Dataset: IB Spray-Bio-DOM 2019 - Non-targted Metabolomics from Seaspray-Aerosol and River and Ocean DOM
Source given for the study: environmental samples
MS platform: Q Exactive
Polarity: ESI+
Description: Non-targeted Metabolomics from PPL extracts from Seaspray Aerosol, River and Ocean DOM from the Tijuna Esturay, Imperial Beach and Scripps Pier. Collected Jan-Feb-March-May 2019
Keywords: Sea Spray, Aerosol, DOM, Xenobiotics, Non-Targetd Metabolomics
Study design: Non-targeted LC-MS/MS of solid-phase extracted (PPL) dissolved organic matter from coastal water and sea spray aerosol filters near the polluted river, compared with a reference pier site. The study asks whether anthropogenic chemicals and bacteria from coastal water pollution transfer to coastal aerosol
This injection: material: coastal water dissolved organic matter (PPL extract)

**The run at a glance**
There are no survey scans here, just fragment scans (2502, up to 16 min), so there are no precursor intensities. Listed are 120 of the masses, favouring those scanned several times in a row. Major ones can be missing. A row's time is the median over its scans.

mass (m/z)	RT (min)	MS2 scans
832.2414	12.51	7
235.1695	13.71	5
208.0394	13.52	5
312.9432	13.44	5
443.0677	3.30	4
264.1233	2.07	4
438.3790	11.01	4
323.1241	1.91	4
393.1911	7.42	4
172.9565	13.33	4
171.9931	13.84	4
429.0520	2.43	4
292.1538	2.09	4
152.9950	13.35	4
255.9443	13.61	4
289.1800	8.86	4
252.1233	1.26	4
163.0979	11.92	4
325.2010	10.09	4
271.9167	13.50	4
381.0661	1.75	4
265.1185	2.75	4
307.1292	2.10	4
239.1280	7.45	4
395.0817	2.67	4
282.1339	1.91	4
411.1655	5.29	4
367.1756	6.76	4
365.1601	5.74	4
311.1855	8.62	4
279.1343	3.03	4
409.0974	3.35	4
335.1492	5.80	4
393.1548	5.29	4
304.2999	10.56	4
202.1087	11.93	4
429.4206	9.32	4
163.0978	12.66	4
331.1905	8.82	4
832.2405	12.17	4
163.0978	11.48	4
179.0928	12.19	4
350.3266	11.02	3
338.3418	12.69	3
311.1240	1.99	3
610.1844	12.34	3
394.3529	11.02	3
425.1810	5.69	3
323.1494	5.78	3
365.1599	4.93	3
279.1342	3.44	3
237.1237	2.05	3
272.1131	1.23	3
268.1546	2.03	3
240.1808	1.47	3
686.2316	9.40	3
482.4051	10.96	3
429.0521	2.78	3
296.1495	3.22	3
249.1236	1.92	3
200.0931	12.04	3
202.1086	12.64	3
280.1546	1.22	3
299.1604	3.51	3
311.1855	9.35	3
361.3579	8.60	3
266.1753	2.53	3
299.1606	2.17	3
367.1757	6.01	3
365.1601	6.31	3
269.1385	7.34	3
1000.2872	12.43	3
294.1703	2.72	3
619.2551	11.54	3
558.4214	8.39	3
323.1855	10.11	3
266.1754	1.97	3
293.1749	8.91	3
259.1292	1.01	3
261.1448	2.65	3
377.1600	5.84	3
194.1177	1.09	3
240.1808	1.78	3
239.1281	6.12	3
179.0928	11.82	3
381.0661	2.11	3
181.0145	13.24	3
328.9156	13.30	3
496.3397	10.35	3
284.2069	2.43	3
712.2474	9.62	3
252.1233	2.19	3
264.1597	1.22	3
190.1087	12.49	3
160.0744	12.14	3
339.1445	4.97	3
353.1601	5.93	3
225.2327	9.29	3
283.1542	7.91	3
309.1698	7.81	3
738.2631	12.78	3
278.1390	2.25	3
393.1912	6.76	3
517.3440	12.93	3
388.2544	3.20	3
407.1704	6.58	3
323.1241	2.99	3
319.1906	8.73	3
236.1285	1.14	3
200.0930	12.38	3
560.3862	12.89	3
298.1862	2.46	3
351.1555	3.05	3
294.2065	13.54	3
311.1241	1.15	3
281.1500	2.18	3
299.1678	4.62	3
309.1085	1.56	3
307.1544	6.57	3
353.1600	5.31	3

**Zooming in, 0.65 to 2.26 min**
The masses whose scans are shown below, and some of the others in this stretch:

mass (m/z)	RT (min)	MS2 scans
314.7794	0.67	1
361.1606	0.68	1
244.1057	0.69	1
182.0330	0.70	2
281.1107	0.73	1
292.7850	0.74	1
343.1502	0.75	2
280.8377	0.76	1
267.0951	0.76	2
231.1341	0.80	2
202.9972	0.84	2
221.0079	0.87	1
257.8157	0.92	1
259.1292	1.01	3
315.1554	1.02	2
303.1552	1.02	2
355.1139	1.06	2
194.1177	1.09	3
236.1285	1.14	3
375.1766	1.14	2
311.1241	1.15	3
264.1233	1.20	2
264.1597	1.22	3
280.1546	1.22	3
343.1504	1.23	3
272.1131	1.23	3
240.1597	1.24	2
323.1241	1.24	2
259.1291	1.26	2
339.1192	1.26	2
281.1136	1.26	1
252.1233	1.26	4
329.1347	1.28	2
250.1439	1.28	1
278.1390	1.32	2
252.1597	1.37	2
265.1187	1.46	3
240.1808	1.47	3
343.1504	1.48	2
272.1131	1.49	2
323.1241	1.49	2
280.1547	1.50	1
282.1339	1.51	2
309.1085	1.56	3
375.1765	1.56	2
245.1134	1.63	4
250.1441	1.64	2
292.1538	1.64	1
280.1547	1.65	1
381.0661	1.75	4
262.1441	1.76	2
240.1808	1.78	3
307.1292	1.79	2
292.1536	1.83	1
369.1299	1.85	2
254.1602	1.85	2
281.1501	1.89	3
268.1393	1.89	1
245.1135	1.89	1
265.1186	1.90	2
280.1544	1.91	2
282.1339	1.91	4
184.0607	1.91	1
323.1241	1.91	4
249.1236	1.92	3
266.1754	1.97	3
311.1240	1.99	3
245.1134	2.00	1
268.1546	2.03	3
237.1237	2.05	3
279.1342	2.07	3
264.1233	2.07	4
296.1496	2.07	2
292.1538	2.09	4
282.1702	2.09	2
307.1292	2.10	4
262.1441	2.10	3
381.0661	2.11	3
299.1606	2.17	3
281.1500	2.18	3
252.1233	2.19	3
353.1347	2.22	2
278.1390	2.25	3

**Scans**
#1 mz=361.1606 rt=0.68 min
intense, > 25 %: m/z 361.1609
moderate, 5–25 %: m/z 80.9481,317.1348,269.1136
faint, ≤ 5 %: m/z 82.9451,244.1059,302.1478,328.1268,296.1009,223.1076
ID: Ion C15H25N2O8+, likely [M+H]+ of C15H24N2O8; structure open.
Fragment ions: 223.1076 = C11H15N2O3+; 244.1059 = C10H16N2O5+•; 269.1136 = C12H17N2O5+; 296.1009 = C13H16N2O6+•; 302.1478 = C13H22N2O6+•; 317.1348 = C13H21N2O7+; 328.1268 = C14H20N2O7+•; 361.1609 = C15H25N2O8+ (precursor)
Chance of each structure for C15H24N2O8 [M+H]+: 0.06 COC1=C(NC(C(=O)O)C(C)O)CC(O)(CO)CC1=NC=C(O)CO (in silico); 0.04 COC1=C(NCC(C)=O)CC(O)(CO)C(O)C1=NC(C(=O)O)C(C)O; 0.90 other

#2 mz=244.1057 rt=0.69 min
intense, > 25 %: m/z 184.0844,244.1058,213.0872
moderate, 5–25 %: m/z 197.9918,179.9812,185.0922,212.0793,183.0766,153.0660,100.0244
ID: Neutral losses: CH4O to 212.0793, C2H4O2 to 184.0844. Fragments with one fitting formula: 153.0660 C7H9N2O2+.

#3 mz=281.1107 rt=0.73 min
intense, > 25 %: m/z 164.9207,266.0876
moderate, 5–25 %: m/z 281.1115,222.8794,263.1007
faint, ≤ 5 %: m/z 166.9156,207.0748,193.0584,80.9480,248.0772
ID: The ion is C11H18N2NaO5+. This ion alone may not settle the call. Much of the strong signal is not assigned to this ion.

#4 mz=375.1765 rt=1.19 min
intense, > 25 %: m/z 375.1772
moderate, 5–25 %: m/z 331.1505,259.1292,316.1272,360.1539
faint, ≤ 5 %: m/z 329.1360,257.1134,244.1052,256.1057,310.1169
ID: Ion C16H27N2O8+, likely [M+H]+ of C16H26N2O8; structure open.
Fragment ions: 244.1052 = C10H16N2O5+•; 256.1057 = C11H16N2O5+•; 257.1134 = C11H17N2O5+; 259.1292 = C11H19N2O5+; 310.1169 = C14H18N2O6+•; 316.1272 = C13H20N2O7+•; 331.1505 = C14H23N2O7+; 360.1539 = C15H24N2O8+•; 375.1772 = C16H27N2O8+ (precursor)

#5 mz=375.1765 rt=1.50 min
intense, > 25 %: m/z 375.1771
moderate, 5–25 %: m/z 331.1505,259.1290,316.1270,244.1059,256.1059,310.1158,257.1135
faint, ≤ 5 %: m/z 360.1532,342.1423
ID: Ion C16H27N2O8+, likely [M+H]+ of C16H26N2O8; structure open.
Fragment ions: 244.1059 = C10H16N2O5+•; 256.1059 = C11H16N2O5+•; 257.1135 = C11H17N2O5+; 259.1290 = C11H19N2O5+; 310.1158 = C14H18N2O6+•; 316.1270 = C13H20N2O7+•; 331.1505 = C14H23N2O7+; 342.1423 = C15H22N2O7+•; 360.1532 = C15H24N2O8+•; 375.1771 = C16H27N2O8+ (precursor)

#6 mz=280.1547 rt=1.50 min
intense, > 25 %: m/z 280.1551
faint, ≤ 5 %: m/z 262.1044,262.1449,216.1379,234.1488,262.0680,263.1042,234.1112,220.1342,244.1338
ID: Best ion formula, uncertain: C15H22NO4+.
Fragment ions: 216.1379 = C14H18NO+; 220.1342 = C13H18NO2+; 234.1488 = C14H20NO2+; 244.1338 = C15H18NO2+; 262.1449 = C15H20NO3+; 280.1551 = C15H22NO4+ (precursor)

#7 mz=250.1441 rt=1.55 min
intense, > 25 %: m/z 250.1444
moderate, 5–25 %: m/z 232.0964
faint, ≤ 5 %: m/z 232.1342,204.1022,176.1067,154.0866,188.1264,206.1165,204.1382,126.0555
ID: The ion is C14H20NO3+.
Fragment ions: 126.0555 = C6H8NO2+; 154.0866 = C8H12NO2+; 176.1067 = C11H14NO+; 204.1022 = C12H14NO2+; 204.1382 = C13H18NO+; 232.1342 = C14H18NO2+; 250.1444 = C14H20NO3+ (precursor)

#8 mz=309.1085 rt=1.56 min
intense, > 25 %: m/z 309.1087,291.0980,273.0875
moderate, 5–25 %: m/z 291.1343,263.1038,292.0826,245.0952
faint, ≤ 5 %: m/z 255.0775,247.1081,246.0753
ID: Ion C14H17N2O6+, likely [M+H]+ of C14H16N2O6; structure open.
Fragment ions: 246.0753 = C13H12NO4+; 247.1081 = C13H15N2O3+; 255.0775 = C14H11N2O3+; 263.1038 = C13H15N2O4+; 273.0875 = C14H13N2O4+; 291.0980 = C14H15N2O5+; 292.0826 = C14H14NO6+; 309.1087 = C14H17N2O6+ (precursor)

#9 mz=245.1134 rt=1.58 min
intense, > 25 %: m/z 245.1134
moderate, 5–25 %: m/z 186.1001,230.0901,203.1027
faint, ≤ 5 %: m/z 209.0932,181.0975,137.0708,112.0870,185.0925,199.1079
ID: Likely palythine, COC1C(=N)CC(O)(CO)CC1=NCC(=O)O (C10H16N2O5, [M+H]+).
Fragment ions: 137.0708 = C7H9N2O+; 181.0975 = C9H13N2O2+; 185.0925 = C8H13N2O3+; 199.1079 = C9H15N2O3+; 203.1027 = C8H15N2O4+; 230.0901 = C9H14N2O5+•; 245.1134 = C10H17N2O5+ (precursor)
Chance of each structure for C10H16N2O5 [M+H]+: 0.82 palythine, COC1C(=N)CC(O)(CO)CC1=NCC(=O)O; 0.18 other

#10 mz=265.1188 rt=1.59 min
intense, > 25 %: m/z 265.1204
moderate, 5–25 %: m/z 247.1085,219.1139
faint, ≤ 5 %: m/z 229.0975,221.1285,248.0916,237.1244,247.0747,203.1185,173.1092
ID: Neutral losses: H2O to 247.1085, 2 H2O to 229.0975, CO2 to 221.1285, CH2O2 to 219.1139. Formula candidates: C13H17N2O4+ 0.93. The first would be C13H16N2O4 as [M+H]+. Under C13H17N2O4+: peaks explained: 248.0916 C13H14NO4+, 247.1085 C13H15N2O3+, 237.1244 C12H17N2O3+, 229.0975 C13H13N2O2+, 221.1285 C12H17N2O2+, 219.1139 C12H15N2O2+, 203.1185 C12H15N2O+.

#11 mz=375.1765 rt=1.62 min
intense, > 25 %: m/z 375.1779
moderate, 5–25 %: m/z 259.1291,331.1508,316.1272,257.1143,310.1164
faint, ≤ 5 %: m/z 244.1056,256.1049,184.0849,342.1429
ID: Ion C16H27N2O8+, likely [M+H]+ of C16H26N2O8; structure open.
Fragment ions: 184.0849 = C8H12N2O3+•; 244.1056 = C10H16N2O5+•; 256.1049 = C11H16N2O5+•; 257.1143 = C11H17N2O5+; 259.1291 = C11H19N2O5+; 310.1164 = C14H18N2O6+•; 316.1272 = C13H20N2O7+•; 331.1508 = C14H23N2O7+; 342.1429 = C15H22N2O7+•; 375.1779 = C16H27N2O8+ (precursor)

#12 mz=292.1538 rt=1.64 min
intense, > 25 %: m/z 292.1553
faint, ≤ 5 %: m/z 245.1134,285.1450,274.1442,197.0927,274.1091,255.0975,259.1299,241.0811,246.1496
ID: The ion is C16H22NO4+. A better scan would help confirm this.

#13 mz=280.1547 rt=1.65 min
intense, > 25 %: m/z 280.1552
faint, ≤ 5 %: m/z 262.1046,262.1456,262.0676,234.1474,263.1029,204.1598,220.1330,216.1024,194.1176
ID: The ion is C15H22NO4+.
Fragment ions: 194.1176 = C11H16NO2+; 216.1024 = C13H14NO2+; 220.1330 = C13H18NO2+; 280.1552 = C15H22NO4+ (precursor)

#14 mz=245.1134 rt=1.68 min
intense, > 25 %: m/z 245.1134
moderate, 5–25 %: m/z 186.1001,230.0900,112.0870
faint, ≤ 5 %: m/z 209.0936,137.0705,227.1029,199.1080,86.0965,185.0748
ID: [M+H]+ of C10H16N2O5; probably palythine, COC1C(=N)CC(O)(CO)CC1=NCC(=O)O or a near isomer.
Fragment ions: 86.0965 = C5H12N+; 137.0705 = C7H9N2O+; 199.1080 = C9H15N2O3+; 227.1029 = C10H15N2O4+; 230.0900 = C9H14N2O5+•; 245.1134 = C10H17N2O5+ (precursor)
Chance of each structure for C10H16N2O5 [M+H]+: 0.41 palythine, COC1C(=N)CC(O)(CO)CC1=NCC(=O)O; 0.59 other

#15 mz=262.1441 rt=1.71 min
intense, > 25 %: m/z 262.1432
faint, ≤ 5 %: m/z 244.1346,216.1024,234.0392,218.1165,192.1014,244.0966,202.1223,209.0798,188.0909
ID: Ion C15H20NO3+, likely [M+H]+ of C15H19NO3; structure open.
Fragment ions: 192.1014 = C11H14NO2+; 202.1223 = C13H16NO+; 216.1024 = C13H14NO2+; 262.1432 = C15H20NO3+ (precursor)

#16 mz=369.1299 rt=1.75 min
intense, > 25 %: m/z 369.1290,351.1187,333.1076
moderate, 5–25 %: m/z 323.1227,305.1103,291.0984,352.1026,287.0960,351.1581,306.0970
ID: The ion is C16H21N2O8+. A better scan would help confirm this.
Fragment ions: 291.0984 = C14H15N2O5+; 305.1103 = C12H19NO8+•; 306.0970 = C15H16NO6+; 333.1076 = C16H17N2O6+; 351.1187 = C16H19N2O7+; 352.1026 = C16H18NO8+; 369.1290 = C16H21N2O8+ (precursor)

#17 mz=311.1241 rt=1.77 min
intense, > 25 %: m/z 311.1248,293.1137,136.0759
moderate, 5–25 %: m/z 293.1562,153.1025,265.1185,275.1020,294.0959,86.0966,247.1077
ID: Ion C14H19N2O6+, likely [M+H]+ of C14H18N2O6; structure open.
Fragment ions: 86.0966 = C5H12N+; 136.0759 = C8H10NO+; 153.1025 = C8H13N2O+; 247.1077 = C13H15N2O3+; 265.1185 = C13H17N2O4+; 275.1020 = C14H15N2O4+; 293.1137 = C14H17N2O5+; 311.1248 = C14H19N2O6+ (precursor)

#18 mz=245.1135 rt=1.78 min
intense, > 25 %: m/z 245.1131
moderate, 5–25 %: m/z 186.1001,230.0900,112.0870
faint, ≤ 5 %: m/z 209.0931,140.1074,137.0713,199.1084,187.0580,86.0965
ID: [M+H]+ of C10H16N2O5; probably palythine, COC1C(=N)CC(O)(CO)CC1=NCC(=O)O or a near isomer. Class: Carboxylic acids and derivatives.
Fragment ions: 86.0965 = C5H12N+; 137.0713 = C7H9N2O+; 140.1074 = C8H14NO+; 199.1084 = C9H15N2O3+; 209.0931 = C10H13N2O3+; 230.0900 = C9H14N2O5+•; 245.1131 = C10H17N2O5+ (precursor)
Chance of each structure for C10H16N2O5 [M+H]+: 0.41 palythine, COC1C(=N)CC(O)(CO)CC1=NCC(=O)O; 0.59 other

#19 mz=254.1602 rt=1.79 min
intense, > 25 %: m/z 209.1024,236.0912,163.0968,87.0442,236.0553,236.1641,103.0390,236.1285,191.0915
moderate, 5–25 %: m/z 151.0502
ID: Ion C10H24NO6+, likely [M+NH4]+ of C10H20O6; structure open.

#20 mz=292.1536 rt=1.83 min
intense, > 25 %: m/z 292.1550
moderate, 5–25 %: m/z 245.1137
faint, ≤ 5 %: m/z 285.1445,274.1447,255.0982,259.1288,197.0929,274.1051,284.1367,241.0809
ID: Best ion formula, uncertain: C16H22NO4+.

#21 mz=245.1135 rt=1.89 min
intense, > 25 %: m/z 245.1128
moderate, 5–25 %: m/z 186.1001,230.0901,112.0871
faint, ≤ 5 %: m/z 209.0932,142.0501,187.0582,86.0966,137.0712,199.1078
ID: [M+H]+ of C10H16N2O5; probably palythine, COC1C(=N)CC(O)(CO)CC1=NCC(=O)O or a near isomer. Class: Carboxylic acids and derivatives.
Fragment ions: 86.0966 = C5H12N+; 137.0712 = C7H9N2O+; 142.0501 = C6H8NO3+; 199.1078 = C9H15N2O3+; 209.0932 = C10H13N2O3+; 230.0901 = C9H14N2O5+•; 245.1128 = C10H17N2O5+ (precursor)
Chance of each structure for C10H16N2O5 [M+H]+: 0.41 palythine, COC1C(=N)CC(O)(CO)CC1=NCC(=O)O; 0.59 other

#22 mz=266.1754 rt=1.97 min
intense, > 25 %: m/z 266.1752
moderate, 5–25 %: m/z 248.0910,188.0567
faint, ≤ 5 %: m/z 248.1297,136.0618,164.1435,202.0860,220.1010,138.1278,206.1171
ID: Best ion formula, uncertain: C15H24NO3+.

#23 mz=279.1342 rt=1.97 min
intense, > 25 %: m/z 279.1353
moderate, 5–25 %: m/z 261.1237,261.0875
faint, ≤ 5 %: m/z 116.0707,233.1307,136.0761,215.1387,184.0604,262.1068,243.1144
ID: The ion is C14H19N2O4+.
Fragment ions: 116.0707 = C5H10NO2+; 136.0761 = C8H10NO+; 184.0604 = C8H10NO4+; 261.1237 = C14H17N2O3+; 262.1068 = C14H16NO4+; 279.1353 = C14H19N2O4+ (precursor)

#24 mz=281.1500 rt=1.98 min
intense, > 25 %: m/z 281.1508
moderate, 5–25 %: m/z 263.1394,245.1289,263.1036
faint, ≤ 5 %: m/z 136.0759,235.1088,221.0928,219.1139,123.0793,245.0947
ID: The ion is C14H21N2O4+.
Fragment ions: 136.0759 = C8H10NO+; 219.1139 = C12H15N2O2+; 221.0928 = C11H13N2O3+; 235.1088 = C12H15N2O3+; 245.1289 = C14H17N2O2+; 263.1394 = C14H19N2O3+; 281.1508 = C14H21N2O4+ (precursor)

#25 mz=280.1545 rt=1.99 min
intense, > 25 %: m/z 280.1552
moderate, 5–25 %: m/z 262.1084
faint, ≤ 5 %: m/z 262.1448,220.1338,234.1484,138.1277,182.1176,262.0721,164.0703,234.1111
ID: Best ion formula, uncertain: C15H22NO4+.
Fragment ions: 138.1277 = C9H16N+; 164.0703 = C9H10NO2+; 182.1176 = C10H16NO2+; 220.1338 = C13H18NO2+; 234.1484 = C14H20NO2+; 262.1448 = C15H20NO3+; 280.1552 = C15H22NO4+ (precursor)

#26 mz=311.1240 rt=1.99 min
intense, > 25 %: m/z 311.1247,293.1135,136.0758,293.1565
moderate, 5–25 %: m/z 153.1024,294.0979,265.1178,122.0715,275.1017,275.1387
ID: Ion C14H19N2O6+, likely [M+H]+ of C14H18N2O6; structure open.
Fragment ions: 136.0758 = C8H10NO+; 153.1024 = C8H13N2O+; 265.1178 = C13H17N2O4+; 293.1135 = C14H17N2O5+; 294.0979 = C14H16NO6+; 311.1247 = C14H19N2O6+ (precursor)

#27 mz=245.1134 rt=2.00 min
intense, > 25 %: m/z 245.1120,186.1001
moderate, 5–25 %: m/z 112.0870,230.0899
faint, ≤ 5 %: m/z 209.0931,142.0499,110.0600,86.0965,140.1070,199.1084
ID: [M+H]+ of C10H16N2O5; probably palythine, COC1C(=N)CC(O)(CO)CC1=NCC(=O)O or a near isomer.
Fragment ions: 86.0965 = C5H12N+; 110.0600 = C6H8NO+; 140.1070 = C8H14NO+; 142.0499 = C6H8NO3+; 199.1084 = C9H15N2O3+; 209.0931 = C10H13N2O3+; 230.0899 = C9H14N2O5+•; 245.1120 = C10H17N2O5+ (precursor)
Chance of each structure for C10H16N2O5 [M+H]+: 0.41 palythine, COC1C(=N)CC(O)(CO)CC1=NCC(=O)O; 0.59 other

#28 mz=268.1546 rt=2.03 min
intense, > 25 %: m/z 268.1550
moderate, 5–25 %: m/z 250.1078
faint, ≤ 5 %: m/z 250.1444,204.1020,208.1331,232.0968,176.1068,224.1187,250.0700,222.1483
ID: The ion is C14H22NO4+.

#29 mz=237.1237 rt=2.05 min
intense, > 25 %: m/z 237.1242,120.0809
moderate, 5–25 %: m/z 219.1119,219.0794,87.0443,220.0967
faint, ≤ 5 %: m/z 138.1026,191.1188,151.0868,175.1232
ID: The ion is C12H17N2O3+.
Fragment ions: 87.0443 = C4H7O2+; 120.0809 = C8H10N+; 151.0868 = C8H11N2O+; 175.1232 = C11H15N2+; 191.1188 = C11H15N2O+; 220.0967 = C12H14NO3+; 237.1242 = C12H17N2O3+ (precursor)

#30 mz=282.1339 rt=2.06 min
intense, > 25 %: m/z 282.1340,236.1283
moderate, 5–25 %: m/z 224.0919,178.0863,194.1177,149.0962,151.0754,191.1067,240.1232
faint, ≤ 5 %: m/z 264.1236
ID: Ion C14H20NO5+, likely [M+H]+ of C14H19NO5; structure open.
Fragment ions: 149.0962 = C10H13O+; 151.0754 = C9H11O2+; 178.0863 = C10H12NO2+; 191.1067 = C12H15O2+; 194.1177 = C11H16NO2+; 224.0919 = C11H14NO4+; 236.1283 = C13H18NO3+; 240.1232 = C12H18NO4+; 264.1236 = C14H18NO4+; 282.1340 = C14H20NO5+ (precursor)
Chance of each structure for C14H19NO5 [M+H]+: 0.22 CC(=O)C=CC=C(C)C1CNC(C(=O)O)C1CC(=O)O (in silico); 0.78 other

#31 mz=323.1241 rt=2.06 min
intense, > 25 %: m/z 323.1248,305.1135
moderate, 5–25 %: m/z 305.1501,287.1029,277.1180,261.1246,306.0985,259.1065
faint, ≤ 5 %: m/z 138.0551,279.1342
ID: The ion is C15H19N2O6+.
Fragment ions: 138.0551 = C7H8NO2+; 277.1180 = C14H17N2O4+; 279.1342 = C14H19N2O4+; 287.1029 = C15H15N2O4+; 305.1135 = C15H17N2O5+; 323.1248 = C15H19N2O6+ (precursor)

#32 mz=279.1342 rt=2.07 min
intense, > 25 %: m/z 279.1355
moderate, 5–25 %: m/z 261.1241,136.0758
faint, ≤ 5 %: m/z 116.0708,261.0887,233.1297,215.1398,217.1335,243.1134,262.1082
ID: The ion is C14H19N2O4+.
Fragment ions: 116.0708 = C5H10NO2+; 136.0758 = C8H10NO+; 217.1335 = C13H17N2O+; 243.1134 = C14H15N2O2+; 261.1241 = C14H17N2O3+; 262.1082 = C14H16NO4+; 279.1355 = C14H19N2O4+ (precursor)

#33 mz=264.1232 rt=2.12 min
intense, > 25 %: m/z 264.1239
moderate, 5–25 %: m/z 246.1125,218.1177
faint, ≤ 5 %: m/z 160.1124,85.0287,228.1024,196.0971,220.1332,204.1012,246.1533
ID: The ion is C14H18NO4+.
Fragment ions: 85.0287 = C4H5O2+; 160.1124 = C11H14N+; 196.0971 = C10H14NO3+; 204.1012 = C12H14NO2+; 218.1177 = C13H16NO2+; 220.1332 = C13H18NO2+; 228.1024 = C14H14NO2+; 246.1125 = C14H16NO3+; 264.1239 = C14H18NO4+ (precursor)

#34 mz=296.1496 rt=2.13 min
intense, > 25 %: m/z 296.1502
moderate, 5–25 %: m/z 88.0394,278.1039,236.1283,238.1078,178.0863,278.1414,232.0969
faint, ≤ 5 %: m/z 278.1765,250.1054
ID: The ion is C15H22NO5+.
Fragment ions: 88.0394 = C3H6NO2+; 178.0863 = C10H12NO2+; 232.0969 = C13H14NO3+; 236.1283 = C13H18NO3+; 238.1078 = C12H16NO4+; 296.1502 = C15H22NO5+ (precursor)

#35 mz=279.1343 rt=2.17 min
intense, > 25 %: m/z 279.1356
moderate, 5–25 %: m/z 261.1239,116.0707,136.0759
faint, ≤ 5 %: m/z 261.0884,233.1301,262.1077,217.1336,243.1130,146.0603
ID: The ion is C14H19N2O4+.
Fragment ions: 116.0707 = C5H10NO2+; 136.0759 = C8H10NO+; 146.0603 = C9H8NO+; 217.1336 = C13H17N2O+; 243.1130 = C14H15N2O2+; 261.1239 = C14H17N2O3+; 262.1077 = C14H16NO4+; 279.1356 = C14H19N2O4+ (precursor)

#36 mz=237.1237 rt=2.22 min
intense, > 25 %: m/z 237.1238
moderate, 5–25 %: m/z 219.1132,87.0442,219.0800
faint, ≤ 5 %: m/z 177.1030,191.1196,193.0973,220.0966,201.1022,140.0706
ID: The ion is C12H17N2O3+.
Fragment ions: 87.0442 = C4H7O2+; 140.0706 = C7H10NO2+; 177.1030 = C10H13N2O+; 193.0973 = C10H13N2O2+; 201.1022 = C12H13N2O+; 219.1132 = C12H15N2O2+; 220.0966 = C12H14NO3+; 237.1238 = C12H17N2O3+ (precursor)

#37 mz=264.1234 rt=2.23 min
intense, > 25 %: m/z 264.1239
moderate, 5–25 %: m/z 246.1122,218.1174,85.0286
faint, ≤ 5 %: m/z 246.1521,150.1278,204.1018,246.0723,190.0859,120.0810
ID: The ion is C14H18NO4+.
Fragment ions: 85.0286 = C4H5O2+; 120.0810 = C8H10N+; 150.1278 = C10H16N+; 190.0859 = C11H12NO2+; 204.1018 = C12H14NO2+; 218.1174 = C13H16NO2+; 246.1122 = C14H16NO3+; 264.1239 = C14H18NO4+ (precursor)

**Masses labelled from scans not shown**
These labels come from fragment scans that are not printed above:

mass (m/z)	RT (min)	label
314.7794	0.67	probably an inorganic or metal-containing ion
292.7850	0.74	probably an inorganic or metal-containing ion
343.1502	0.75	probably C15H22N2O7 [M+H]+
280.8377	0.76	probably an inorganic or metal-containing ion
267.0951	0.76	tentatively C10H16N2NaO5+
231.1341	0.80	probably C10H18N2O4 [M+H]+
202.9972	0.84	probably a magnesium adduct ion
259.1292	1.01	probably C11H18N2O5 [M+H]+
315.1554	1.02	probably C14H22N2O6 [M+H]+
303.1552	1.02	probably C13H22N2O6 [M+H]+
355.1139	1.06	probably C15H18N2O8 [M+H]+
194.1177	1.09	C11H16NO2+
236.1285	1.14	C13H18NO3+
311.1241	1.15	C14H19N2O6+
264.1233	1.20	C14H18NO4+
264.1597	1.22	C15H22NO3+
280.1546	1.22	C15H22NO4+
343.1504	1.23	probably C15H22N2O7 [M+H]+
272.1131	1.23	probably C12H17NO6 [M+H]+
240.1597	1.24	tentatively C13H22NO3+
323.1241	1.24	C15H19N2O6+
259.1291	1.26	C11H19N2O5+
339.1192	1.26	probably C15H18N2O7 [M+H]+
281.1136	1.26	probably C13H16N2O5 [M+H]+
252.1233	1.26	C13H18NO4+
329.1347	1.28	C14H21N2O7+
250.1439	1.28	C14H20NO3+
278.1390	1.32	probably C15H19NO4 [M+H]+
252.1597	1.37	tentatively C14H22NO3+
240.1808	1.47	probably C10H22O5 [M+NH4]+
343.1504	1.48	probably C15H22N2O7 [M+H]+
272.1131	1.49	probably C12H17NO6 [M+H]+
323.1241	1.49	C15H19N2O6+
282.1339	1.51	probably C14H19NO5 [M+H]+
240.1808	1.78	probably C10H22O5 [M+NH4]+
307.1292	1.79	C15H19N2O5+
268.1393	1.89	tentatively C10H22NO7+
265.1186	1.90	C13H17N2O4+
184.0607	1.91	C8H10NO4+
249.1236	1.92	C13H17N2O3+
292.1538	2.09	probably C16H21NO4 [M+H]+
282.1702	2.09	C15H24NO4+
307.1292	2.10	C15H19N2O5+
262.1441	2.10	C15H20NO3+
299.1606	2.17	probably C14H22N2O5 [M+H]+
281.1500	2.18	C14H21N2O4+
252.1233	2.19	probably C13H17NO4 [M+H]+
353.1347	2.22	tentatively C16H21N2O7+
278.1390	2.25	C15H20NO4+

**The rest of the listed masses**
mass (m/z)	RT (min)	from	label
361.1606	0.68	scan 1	probably C15H24N2O8 [M+H]+
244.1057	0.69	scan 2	unassigned
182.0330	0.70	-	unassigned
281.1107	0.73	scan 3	probably C11H18N2NaO5+ (the spectrum may be mixed)
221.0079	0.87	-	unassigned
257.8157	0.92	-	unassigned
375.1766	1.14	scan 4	probably C16H26N2O8 [M+H]+
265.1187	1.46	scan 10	unassigned
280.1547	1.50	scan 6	tentatively C15H22NO4+
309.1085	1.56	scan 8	probably C14H16N2O6 [M+H]+
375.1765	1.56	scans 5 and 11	probably C16H26N2O8 [M+H]+
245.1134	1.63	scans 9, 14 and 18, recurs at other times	likely palythine, C10H16N2O5 [M+H]+ (perhaps background, or a peak's tail)
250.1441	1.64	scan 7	C14H20NO3+
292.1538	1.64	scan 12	probably C16H22NO4+
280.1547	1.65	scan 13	C15H22NO4+
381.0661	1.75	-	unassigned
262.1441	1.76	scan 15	probably C15H19NO3 [M+H]+
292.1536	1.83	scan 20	tentatively C16H22NO4+
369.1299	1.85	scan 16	probably C16H21N2O8+
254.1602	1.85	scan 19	probably C10H20O6 [M+NH4]+
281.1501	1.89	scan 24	C14H21N2O4+
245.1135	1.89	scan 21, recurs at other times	likely palythine or an isomer, C10H16N2O5 [M+H]+ (perhaps background, or a peak's tail)
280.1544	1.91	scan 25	tentatively C15H22NO4+
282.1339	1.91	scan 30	probably C14H19NO5 [M+H]+
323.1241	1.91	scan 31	C15H19N2O6+
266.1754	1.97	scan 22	tentatively C15H24NO3+
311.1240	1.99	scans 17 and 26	probably C14H18N2O6 [M+H]+
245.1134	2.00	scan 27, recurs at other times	likely palythine or an isomer, C10H16N2O5 [M+H]+ (perhaps background, or a peak's tail)
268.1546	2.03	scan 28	probably C14H22NO4+
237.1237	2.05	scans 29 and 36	C12H17N2O3+
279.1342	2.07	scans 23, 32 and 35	C14H19N2O4+
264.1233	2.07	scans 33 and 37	C14H18NO4+
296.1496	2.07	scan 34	C15H22NO5+
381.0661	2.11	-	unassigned